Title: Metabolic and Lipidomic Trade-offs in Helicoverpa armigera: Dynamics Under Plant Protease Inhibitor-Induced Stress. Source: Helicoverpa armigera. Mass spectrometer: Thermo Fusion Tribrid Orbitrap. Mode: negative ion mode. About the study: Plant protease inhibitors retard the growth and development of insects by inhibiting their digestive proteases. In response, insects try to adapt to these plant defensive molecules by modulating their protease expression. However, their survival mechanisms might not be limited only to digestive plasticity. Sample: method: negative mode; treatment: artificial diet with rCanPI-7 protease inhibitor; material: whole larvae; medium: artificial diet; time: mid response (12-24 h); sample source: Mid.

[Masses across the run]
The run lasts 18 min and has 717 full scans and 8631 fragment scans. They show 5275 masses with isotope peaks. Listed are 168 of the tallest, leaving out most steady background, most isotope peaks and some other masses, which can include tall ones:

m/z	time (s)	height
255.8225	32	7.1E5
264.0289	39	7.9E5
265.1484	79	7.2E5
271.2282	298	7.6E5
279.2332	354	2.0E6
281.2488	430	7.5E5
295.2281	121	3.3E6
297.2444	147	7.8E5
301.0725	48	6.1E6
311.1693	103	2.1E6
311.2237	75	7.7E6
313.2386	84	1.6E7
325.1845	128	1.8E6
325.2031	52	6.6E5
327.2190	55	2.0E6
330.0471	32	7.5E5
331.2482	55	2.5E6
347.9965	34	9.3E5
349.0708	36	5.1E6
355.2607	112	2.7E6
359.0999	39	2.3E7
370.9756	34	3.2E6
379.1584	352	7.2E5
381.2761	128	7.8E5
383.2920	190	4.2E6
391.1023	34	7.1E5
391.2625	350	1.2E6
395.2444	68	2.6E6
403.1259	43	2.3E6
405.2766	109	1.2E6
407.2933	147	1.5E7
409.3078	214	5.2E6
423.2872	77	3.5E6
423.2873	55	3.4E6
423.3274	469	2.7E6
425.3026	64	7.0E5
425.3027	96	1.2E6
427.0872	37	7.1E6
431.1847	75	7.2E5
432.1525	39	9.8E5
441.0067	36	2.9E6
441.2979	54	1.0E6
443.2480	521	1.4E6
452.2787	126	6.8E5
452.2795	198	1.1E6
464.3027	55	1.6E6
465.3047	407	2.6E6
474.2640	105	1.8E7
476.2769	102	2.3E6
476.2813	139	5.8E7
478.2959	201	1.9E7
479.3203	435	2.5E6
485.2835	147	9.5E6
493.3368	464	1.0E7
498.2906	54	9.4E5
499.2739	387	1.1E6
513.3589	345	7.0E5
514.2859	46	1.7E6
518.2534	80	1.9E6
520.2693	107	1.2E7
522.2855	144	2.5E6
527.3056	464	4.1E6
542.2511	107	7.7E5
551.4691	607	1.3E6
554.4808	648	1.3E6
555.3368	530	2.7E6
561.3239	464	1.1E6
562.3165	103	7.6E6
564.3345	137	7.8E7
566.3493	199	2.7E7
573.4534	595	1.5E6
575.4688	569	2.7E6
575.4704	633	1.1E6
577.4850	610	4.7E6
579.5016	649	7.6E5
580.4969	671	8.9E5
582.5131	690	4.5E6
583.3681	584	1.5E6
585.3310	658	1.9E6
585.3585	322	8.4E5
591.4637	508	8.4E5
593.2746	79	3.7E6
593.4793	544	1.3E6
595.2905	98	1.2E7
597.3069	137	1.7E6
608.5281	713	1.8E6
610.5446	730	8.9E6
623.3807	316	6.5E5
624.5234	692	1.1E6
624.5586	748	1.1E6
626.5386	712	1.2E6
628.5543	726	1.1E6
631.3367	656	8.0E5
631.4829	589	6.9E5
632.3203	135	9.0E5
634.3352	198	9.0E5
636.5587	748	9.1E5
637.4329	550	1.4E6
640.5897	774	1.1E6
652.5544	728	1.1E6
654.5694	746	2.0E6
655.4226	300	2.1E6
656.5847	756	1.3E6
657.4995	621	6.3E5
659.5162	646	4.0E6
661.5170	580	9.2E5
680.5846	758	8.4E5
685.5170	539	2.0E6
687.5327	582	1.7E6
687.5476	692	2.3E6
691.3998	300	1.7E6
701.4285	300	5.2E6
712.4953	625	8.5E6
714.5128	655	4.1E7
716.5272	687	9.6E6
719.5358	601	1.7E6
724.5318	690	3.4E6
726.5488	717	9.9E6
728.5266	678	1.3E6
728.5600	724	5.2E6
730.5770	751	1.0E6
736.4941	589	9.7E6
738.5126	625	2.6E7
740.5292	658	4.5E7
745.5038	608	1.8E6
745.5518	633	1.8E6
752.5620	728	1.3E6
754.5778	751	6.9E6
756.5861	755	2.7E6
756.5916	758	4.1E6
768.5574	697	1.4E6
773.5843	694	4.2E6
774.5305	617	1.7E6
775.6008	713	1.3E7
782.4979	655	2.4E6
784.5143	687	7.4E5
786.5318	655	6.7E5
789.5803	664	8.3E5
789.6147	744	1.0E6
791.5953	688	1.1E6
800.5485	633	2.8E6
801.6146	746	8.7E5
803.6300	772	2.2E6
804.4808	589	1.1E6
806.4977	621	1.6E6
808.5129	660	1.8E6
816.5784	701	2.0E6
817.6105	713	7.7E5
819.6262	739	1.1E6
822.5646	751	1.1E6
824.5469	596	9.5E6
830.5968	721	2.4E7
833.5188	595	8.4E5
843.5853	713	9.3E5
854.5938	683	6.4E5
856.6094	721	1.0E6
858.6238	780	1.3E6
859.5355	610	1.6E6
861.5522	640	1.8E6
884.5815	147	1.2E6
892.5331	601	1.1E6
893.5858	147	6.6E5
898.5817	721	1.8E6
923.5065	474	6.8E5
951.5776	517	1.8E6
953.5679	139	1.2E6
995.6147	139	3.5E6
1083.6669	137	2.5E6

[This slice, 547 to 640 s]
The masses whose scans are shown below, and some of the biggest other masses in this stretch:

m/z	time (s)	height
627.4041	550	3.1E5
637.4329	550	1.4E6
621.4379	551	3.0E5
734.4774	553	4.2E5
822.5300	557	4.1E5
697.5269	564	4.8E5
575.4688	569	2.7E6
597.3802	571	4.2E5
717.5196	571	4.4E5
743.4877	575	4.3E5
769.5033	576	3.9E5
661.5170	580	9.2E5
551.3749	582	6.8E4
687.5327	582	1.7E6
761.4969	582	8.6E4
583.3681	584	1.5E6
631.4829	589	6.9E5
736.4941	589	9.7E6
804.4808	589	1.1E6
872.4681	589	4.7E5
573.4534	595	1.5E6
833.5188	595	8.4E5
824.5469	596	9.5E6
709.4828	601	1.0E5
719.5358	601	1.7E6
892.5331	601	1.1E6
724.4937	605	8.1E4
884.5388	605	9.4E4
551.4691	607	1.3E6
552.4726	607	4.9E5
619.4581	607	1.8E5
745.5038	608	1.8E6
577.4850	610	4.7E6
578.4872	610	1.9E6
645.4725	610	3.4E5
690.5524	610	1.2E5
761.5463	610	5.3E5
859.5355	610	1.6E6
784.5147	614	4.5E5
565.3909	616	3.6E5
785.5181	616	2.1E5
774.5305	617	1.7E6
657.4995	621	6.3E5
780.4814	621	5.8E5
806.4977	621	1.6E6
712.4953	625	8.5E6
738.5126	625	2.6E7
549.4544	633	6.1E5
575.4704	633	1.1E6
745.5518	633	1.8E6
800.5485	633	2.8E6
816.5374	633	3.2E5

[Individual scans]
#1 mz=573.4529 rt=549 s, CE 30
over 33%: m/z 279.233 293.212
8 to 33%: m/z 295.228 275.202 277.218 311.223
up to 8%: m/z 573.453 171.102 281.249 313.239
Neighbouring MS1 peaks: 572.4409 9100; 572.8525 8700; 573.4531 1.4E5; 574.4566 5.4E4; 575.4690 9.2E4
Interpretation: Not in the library, but it fragments like *OC(C=CCCCCCC)CCCCCCC(=O)O with * = one 18:2 acyl chain offset by +42.0106 = +C2H2O. Ion C36H61O5-, neutral C36H62O5. The scaffold is a hypothesis.
Peaks: 275.202 = C18H27O2-; 277.218 = C18H29O2-; 279.233 = C18H31O2-; 293.212 = C18H29O3-; 295.228 = C18H31O3-; 311.223 = C18H31O4-; 573.453 = C36H61O5- (precursor)

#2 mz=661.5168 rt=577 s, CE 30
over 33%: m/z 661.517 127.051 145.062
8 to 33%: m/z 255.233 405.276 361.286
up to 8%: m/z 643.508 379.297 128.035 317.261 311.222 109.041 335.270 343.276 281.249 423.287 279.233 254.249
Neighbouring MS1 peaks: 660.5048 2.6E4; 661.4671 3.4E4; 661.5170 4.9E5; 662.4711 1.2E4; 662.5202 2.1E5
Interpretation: Tentative composition C39H69N2O6-. (p = 0.74).
Peaks: 109.041 = C5H5N2O-; 127.051 = C5H7N2O2-; 128.035 = C5H6NO3-; 145.062 = C5H9N2O3-; 255.233 = C16H31O2-; 281.249 = C18H33O2-; 311.222 = C18H31O4-; 317.261 = C20H33N2O-; 335.270 = C20H35N2O2-; 343.276 = C22H35N2O-; 361.286 = C22H37N2O2-; 379.297 = C22H39N2O3-; 405.276 = C23H37N2O4-; 423.287 = C23H39N2O5-; 643.508 = C39H67N2O5-; 661.517 = C39H69N2O6- (precursor)

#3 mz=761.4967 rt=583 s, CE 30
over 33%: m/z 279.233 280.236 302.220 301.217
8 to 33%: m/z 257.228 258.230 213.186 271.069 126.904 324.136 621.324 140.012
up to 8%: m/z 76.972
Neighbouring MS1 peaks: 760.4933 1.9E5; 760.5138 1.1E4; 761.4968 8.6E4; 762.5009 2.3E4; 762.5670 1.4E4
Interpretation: Tentative composition C40H74O11P-. Another ion of the same compound would help confirm this. (p = 0.54).
Peaks: 213.186 = C13H25O2-; 257.228 = C19H29-; 279.233 = C18H31O2-; 301.217 = C20H29O2-

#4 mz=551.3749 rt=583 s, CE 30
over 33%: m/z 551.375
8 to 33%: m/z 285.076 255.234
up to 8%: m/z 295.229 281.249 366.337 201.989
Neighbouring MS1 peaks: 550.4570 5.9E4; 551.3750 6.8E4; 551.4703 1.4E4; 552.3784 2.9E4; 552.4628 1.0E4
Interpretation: Ion C35H51O5-, likely [M-H]- of C35H52O5; structure open. (p = 0.90).
Peaks: 255.234 = C16H31O2-; 281.249 = C18H33O2-; 285.076 = C16H13O5-; 295.229 = C18H31O3-; 551.375 = C35H51O5- (precursor)

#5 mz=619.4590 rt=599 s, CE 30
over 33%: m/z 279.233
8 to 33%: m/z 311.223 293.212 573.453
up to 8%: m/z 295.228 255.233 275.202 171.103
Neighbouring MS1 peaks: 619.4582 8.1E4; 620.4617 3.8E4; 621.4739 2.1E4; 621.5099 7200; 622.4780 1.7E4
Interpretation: Ion formula C37H63O7-; adduct and structure open. Another ion of the same compound would help confirm this. (p = 0.98).
Peaks: 171.103 = C9H15O3-; 255.233 = C16H31O2-; 275.202 = C18H27O2-; 279.233 = C18H31O2-; 293.212 = C18H29O3-; 295.228 = C18H31O3-; 311.223 = C18H31O4-; 573.453 = C36H61O5-

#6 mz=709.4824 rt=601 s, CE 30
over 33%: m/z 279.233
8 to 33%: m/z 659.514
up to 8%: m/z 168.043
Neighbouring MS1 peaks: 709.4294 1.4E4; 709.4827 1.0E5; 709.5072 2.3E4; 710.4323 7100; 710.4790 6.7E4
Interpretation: Ion formula C40H70O8P-; adduct and structure open. (p = 0.99).
Peaks: 279.233 = C18H31O2-

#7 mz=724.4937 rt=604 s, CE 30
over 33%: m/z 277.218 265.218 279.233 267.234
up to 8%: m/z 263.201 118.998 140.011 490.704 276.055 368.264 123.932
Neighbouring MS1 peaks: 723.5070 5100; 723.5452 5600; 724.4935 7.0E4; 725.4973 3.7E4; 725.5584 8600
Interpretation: Level 3: PE 35:4 | C40H72NO8P | [M-H]-.
Peaks: 140.011 = C2H7NO4P-; 263.201 = C17H27O2-; 265.218 = C17H29O2-; 267.234 = C17H31O2-; 277.218 = C18H29O2-; 279.233 = C18H31O2-

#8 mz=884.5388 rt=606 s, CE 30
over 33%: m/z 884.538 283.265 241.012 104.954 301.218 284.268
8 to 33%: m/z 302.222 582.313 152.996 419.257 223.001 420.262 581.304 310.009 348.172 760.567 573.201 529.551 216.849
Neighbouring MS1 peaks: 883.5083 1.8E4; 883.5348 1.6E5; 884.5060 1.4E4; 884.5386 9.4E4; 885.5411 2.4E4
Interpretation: Lipid PI 38:5 (C47H81O13P, [M-H]-); chains and positions are not fixed. The selected precursor is its M+1 isotope peak. (p = 0.91)

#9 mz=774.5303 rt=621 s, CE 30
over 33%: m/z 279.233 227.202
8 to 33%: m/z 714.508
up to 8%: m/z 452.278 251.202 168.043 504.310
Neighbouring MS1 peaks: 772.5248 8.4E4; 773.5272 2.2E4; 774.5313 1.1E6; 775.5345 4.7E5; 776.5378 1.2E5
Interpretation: Level 3: PC 14:0_18:2 | C40H76NO8P | [M+HCOO]-. Chain lengths come from the fragments; sn-positions and double-bond positions are open.
Peaks: 227.202 = C14H27O2-; 279.233 = C18H31O2-; 714.508 = C39H73NO8P-

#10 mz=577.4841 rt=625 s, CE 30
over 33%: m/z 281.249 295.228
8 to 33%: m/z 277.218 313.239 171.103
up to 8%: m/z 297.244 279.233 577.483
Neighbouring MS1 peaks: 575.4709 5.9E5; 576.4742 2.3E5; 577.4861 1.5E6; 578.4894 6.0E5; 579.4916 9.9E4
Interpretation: Ion formula C36H65O5-; adduct and structure open. (p = 1.00).
Peaks: 171.103 = C9H15O3-; 277.218 = C18H29O2-; 281.249 = C18H33O2-; 295.228 = C18H31O3-; 313.239 = C18H33O4-; 577.483 = C36H65O5- (precursor)

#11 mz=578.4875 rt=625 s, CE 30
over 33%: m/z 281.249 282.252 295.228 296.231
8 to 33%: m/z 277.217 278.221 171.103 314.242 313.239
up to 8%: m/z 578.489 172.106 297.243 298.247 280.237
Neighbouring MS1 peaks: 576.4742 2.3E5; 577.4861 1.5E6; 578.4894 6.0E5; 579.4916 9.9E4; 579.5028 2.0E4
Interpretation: Ion formula C36H65O5-; adduct and structure open. (p = 0.98) Class: Fatty Acyls. The selected precursor is its M+1 isotope peak.

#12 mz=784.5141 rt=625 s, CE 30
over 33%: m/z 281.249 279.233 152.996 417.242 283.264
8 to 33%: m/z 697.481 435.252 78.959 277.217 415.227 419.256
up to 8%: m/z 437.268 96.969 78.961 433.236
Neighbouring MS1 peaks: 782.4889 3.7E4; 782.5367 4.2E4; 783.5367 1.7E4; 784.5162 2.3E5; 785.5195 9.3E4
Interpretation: phosphatidylserine; PS 18:1_18:2; C42H76NO10P; [M-H]-.
Peaks: 78.959 = O3P-; 96.969 = H2O4P-; 152.996 = C3H6O5P-; 277.217 = C18H29O2-; 279.233 = C18H31O2-; 281.249 = C18H33O2-; 283.264 = C18H35O2-; 419.256 = C21H40O6P-; 435.252 = C21H40O7P-; 437.268 = C21H42O7P-; 697.481 = C39H70O8P-

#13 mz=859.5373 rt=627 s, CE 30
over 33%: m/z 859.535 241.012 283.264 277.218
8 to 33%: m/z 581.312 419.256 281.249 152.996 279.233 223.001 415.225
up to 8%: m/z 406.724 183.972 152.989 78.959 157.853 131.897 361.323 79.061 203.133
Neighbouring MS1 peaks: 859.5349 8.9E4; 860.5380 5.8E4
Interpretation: Fragments are those of a phosphatidylinositol. Mass fits PI 18:0_18:3, C45H81O13P, as [M-H]-. Double-bond positions are not determined.
Peaks: 78.959 = O3P-; 152.996 = C3H6O5P-; 223.001 = C6H8O7P-; 241.012 = C6H10O8P-; 277.218 = C18H29O2-; 279.233 = C18H31O2-; 281.249 = C18H33O2-; 283.264 = C18H35O2-; 415.225 = C21H36O6P-; 419.256 = C21H40O6P-; 581.312 = C27H50O11P-; 859.535 = C45H80O13P- (precursor)

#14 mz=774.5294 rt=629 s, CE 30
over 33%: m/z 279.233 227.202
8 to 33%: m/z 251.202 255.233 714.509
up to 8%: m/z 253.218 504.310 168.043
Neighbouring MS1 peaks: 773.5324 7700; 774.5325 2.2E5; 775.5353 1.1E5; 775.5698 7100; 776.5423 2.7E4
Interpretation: The fragments point to phosphatidylcholine: PC 14:0_18:2, C40H76NO8P, [M+HCOO]-.
Peaks: 227.202 = C14H27O2-; 251.202 = C16H27O2-; 255.233 = C16H31O2-; 279.233 = C18H31O2-; 714.509 = C39H73NO8P-

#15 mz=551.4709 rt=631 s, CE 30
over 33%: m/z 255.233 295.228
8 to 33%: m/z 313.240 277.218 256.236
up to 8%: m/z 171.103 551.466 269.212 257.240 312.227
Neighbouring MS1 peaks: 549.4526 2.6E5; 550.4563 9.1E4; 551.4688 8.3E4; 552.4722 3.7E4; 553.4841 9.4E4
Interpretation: Ion formula C34H63O5-; adduct and structure open. (p = 1.00).
Peaks: 171.103 = C9H15O3-; 255.233 = C16H31O2-; 269.212 = C16H29O3-; 277.218 = C18H29O2-; 295.228 = C18H31O3-; 313.240 = C18H33O4-; 551.466 = C34H63O5- (precursor)

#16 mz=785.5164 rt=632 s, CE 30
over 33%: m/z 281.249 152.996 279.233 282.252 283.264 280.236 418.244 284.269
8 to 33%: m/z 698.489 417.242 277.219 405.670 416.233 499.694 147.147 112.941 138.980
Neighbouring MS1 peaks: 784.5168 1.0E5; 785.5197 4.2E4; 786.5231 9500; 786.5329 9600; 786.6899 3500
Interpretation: Ion formula C42H75NO10P-; adduct and structure open. The selected precursor is its M+1 isotope peak. (p = 0.97)

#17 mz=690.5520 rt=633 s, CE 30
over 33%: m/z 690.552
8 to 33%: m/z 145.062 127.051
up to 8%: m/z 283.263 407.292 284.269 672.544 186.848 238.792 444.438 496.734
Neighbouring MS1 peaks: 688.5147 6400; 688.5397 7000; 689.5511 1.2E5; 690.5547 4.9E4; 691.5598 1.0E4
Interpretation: Ion C41H73N2O6-, likely [M-H]- of C41H74N2O6; structure open. The selected precursor is its M+1 isotope peak. (p = 0.82)

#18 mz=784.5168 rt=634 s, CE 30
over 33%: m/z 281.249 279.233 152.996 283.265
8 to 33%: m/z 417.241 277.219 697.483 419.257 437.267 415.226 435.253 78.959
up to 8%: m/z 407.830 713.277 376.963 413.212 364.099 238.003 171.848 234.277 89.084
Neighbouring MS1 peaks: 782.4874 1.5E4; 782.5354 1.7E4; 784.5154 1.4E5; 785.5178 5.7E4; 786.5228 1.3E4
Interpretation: Fragments are those of a phosphatidylserine. Mass fits PS 36:3, C42H76NO10P, as [M-H]-.
Peaks: 78.959 = O3P-; 152.996 = C3H6O5P-; 277.219 = C18H29O2-; 279.233 = C18H31O2-; 281.249 = C18H33O2-; 283.265 = C18H35O2-; 415.226 = C21H36O6P-; 417.241 = C21H38O6P-; 435.253 = C21H40O7P-; 437.267 = C21H42O7P-; 697.483 = C39H70O8P-

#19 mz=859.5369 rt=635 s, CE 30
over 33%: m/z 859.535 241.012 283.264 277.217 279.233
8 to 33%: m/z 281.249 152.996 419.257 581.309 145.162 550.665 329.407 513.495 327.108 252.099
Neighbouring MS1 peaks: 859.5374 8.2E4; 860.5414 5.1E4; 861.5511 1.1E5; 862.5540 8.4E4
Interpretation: [M-H]- of PI 36:3, C45H81O13P (rule-based lipid annotation).
Peaks: 152.996 = C3H6O5P-; 241.012 = C6H10O8P-; 277.217 = C18H29O2-; 279.233 = C18H31O2-; 281.249 = C18H33O2-; 283.264 = C18H35O2-; 327.108 = C15H19O8-; 419.257 = C21H40O6P-; 581.309 = C27H50O11P-; 859.535 = C45H80O13P- (precursor)

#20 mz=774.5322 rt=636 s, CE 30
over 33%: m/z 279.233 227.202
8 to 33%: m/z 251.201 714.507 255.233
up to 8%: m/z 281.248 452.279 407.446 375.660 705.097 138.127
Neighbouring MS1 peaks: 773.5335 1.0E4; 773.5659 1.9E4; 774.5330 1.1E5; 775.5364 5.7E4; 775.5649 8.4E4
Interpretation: PC 14:0_18:2, C40H76NO8P, [M+HCOO]-; phosphatidylcholine by its class-specific fragments.
Peaks: 227.202 = C14H27O2-; 251.201 = C16H27O2-; 255.233 = C16H31O2-; 279.233 = C18H31O2-; 281.248 = C18H33O2-; 452.279 = C21H43NO7P-; 714.507 = C39H73NO8P-

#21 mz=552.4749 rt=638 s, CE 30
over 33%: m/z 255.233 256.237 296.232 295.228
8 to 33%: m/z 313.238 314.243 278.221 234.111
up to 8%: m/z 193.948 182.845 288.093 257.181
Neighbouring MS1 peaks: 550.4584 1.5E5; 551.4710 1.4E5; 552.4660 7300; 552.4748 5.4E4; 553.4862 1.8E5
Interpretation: Tentative composition C34H63O5-. The selected precursor is its M+1 isotope peak.

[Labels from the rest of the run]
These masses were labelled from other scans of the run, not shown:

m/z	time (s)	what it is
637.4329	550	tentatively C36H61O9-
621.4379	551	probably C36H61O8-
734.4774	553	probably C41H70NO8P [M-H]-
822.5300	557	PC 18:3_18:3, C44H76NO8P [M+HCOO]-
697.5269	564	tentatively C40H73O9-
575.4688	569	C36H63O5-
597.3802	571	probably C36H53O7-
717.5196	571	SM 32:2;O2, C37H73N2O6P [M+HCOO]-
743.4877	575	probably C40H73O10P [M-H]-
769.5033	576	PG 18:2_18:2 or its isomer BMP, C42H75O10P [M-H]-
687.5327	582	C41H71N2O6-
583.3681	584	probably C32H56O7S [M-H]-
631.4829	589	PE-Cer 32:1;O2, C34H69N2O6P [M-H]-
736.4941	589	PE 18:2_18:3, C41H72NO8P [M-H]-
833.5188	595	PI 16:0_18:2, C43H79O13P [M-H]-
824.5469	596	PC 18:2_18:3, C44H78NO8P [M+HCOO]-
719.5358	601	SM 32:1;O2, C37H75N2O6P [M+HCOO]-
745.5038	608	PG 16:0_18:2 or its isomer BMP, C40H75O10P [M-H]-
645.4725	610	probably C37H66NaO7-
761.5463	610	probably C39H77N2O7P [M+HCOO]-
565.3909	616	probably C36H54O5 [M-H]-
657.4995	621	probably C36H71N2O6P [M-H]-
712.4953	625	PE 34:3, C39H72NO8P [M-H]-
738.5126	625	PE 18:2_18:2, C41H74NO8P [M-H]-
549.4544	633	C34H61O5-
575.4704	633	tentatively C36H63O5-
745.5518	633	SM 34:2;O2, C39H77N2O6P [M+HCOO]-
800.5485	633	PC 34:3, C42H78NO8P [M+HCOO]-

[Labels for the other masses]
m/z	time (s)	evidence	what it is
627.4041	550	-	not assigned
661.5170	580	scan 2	tentatively C39H69N2O6-
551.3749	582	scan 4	probably C35H52O5 [M-H]-
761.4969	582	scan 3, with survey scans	probably an isotope peak of 760.4934, and not the ion that its scan alone suggests
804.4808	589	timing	probably [M-H+HCOONa]- of the molecule that gives 736.4941 (PE 18:2_18:3)
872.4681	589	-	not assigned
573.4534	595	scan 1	C36H61O5-
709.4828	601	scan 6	C40H70O8P-
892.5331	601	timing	probably [M+HCOO+HCOONa]- of the molecule that gives 824.5469 (PC 18:2_18:3)
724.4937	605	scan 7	PE 35:4, C40H72NO8P [M-H]-
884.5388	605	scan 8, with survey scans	probably an isotope peak of 883.5353
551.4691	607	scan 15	C34H63O5-
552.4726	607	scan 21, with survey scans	probably an isotope peak of 551.4691
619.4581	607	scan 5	probably C37H63O7-
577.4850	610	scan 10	C36H65O5-
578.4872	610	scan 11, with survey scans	probably an isotope peak of 577.4850
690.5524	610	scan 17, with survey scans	probably an isotope peak of 689.5490
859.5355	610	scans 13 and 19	PI 18:0_18:3, C45H81O13P [M-H]-
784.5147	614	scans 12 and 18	PS 18:1_18:2, C42H76NO10P [M-H]-
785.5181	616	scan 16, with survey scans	probably an isotope peak of 784.5147
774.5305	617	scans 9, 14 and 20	PC 14:0_18:2, C40H76NO8P [M+HCOO]-
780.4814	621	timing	probably [M-H+HCOONa]- of the molecule that gives 712.4953 (PE 34:3)
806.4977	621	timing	probably [M-H+HCOONa]- of the molecule that gives 738.5126 (PE 18:2_18:2)
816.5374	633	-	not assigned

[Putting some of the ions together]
- At 589 s, 2 masses probably come from one molecule, PE 18:2_18:3 (C41H72NO8P): 736.4941 [M-H]- and 804.4808 [M-H+HCOONa]-.
- At 596 s, 2 masses probably come from one molecule, PC 18:2_18:3 (C44H78NO8P): 824.5469 [M+HCOO]- and 892.5331 [M+HCOO+HCOONa]-.
- At 625 s, 2 masses probably come from one molecule, PE 18:2_18:2 (C41H74NO8P): 738.5126 [M-H]- and 806.4977 [M-H+HCOONa]-.
- At 625 s, 2 masses probably come from one molecule, PE 34:3 (C39H72NO8P): 712.4953 [M-H]- and 780.4814 [M-H+HCOONa]-.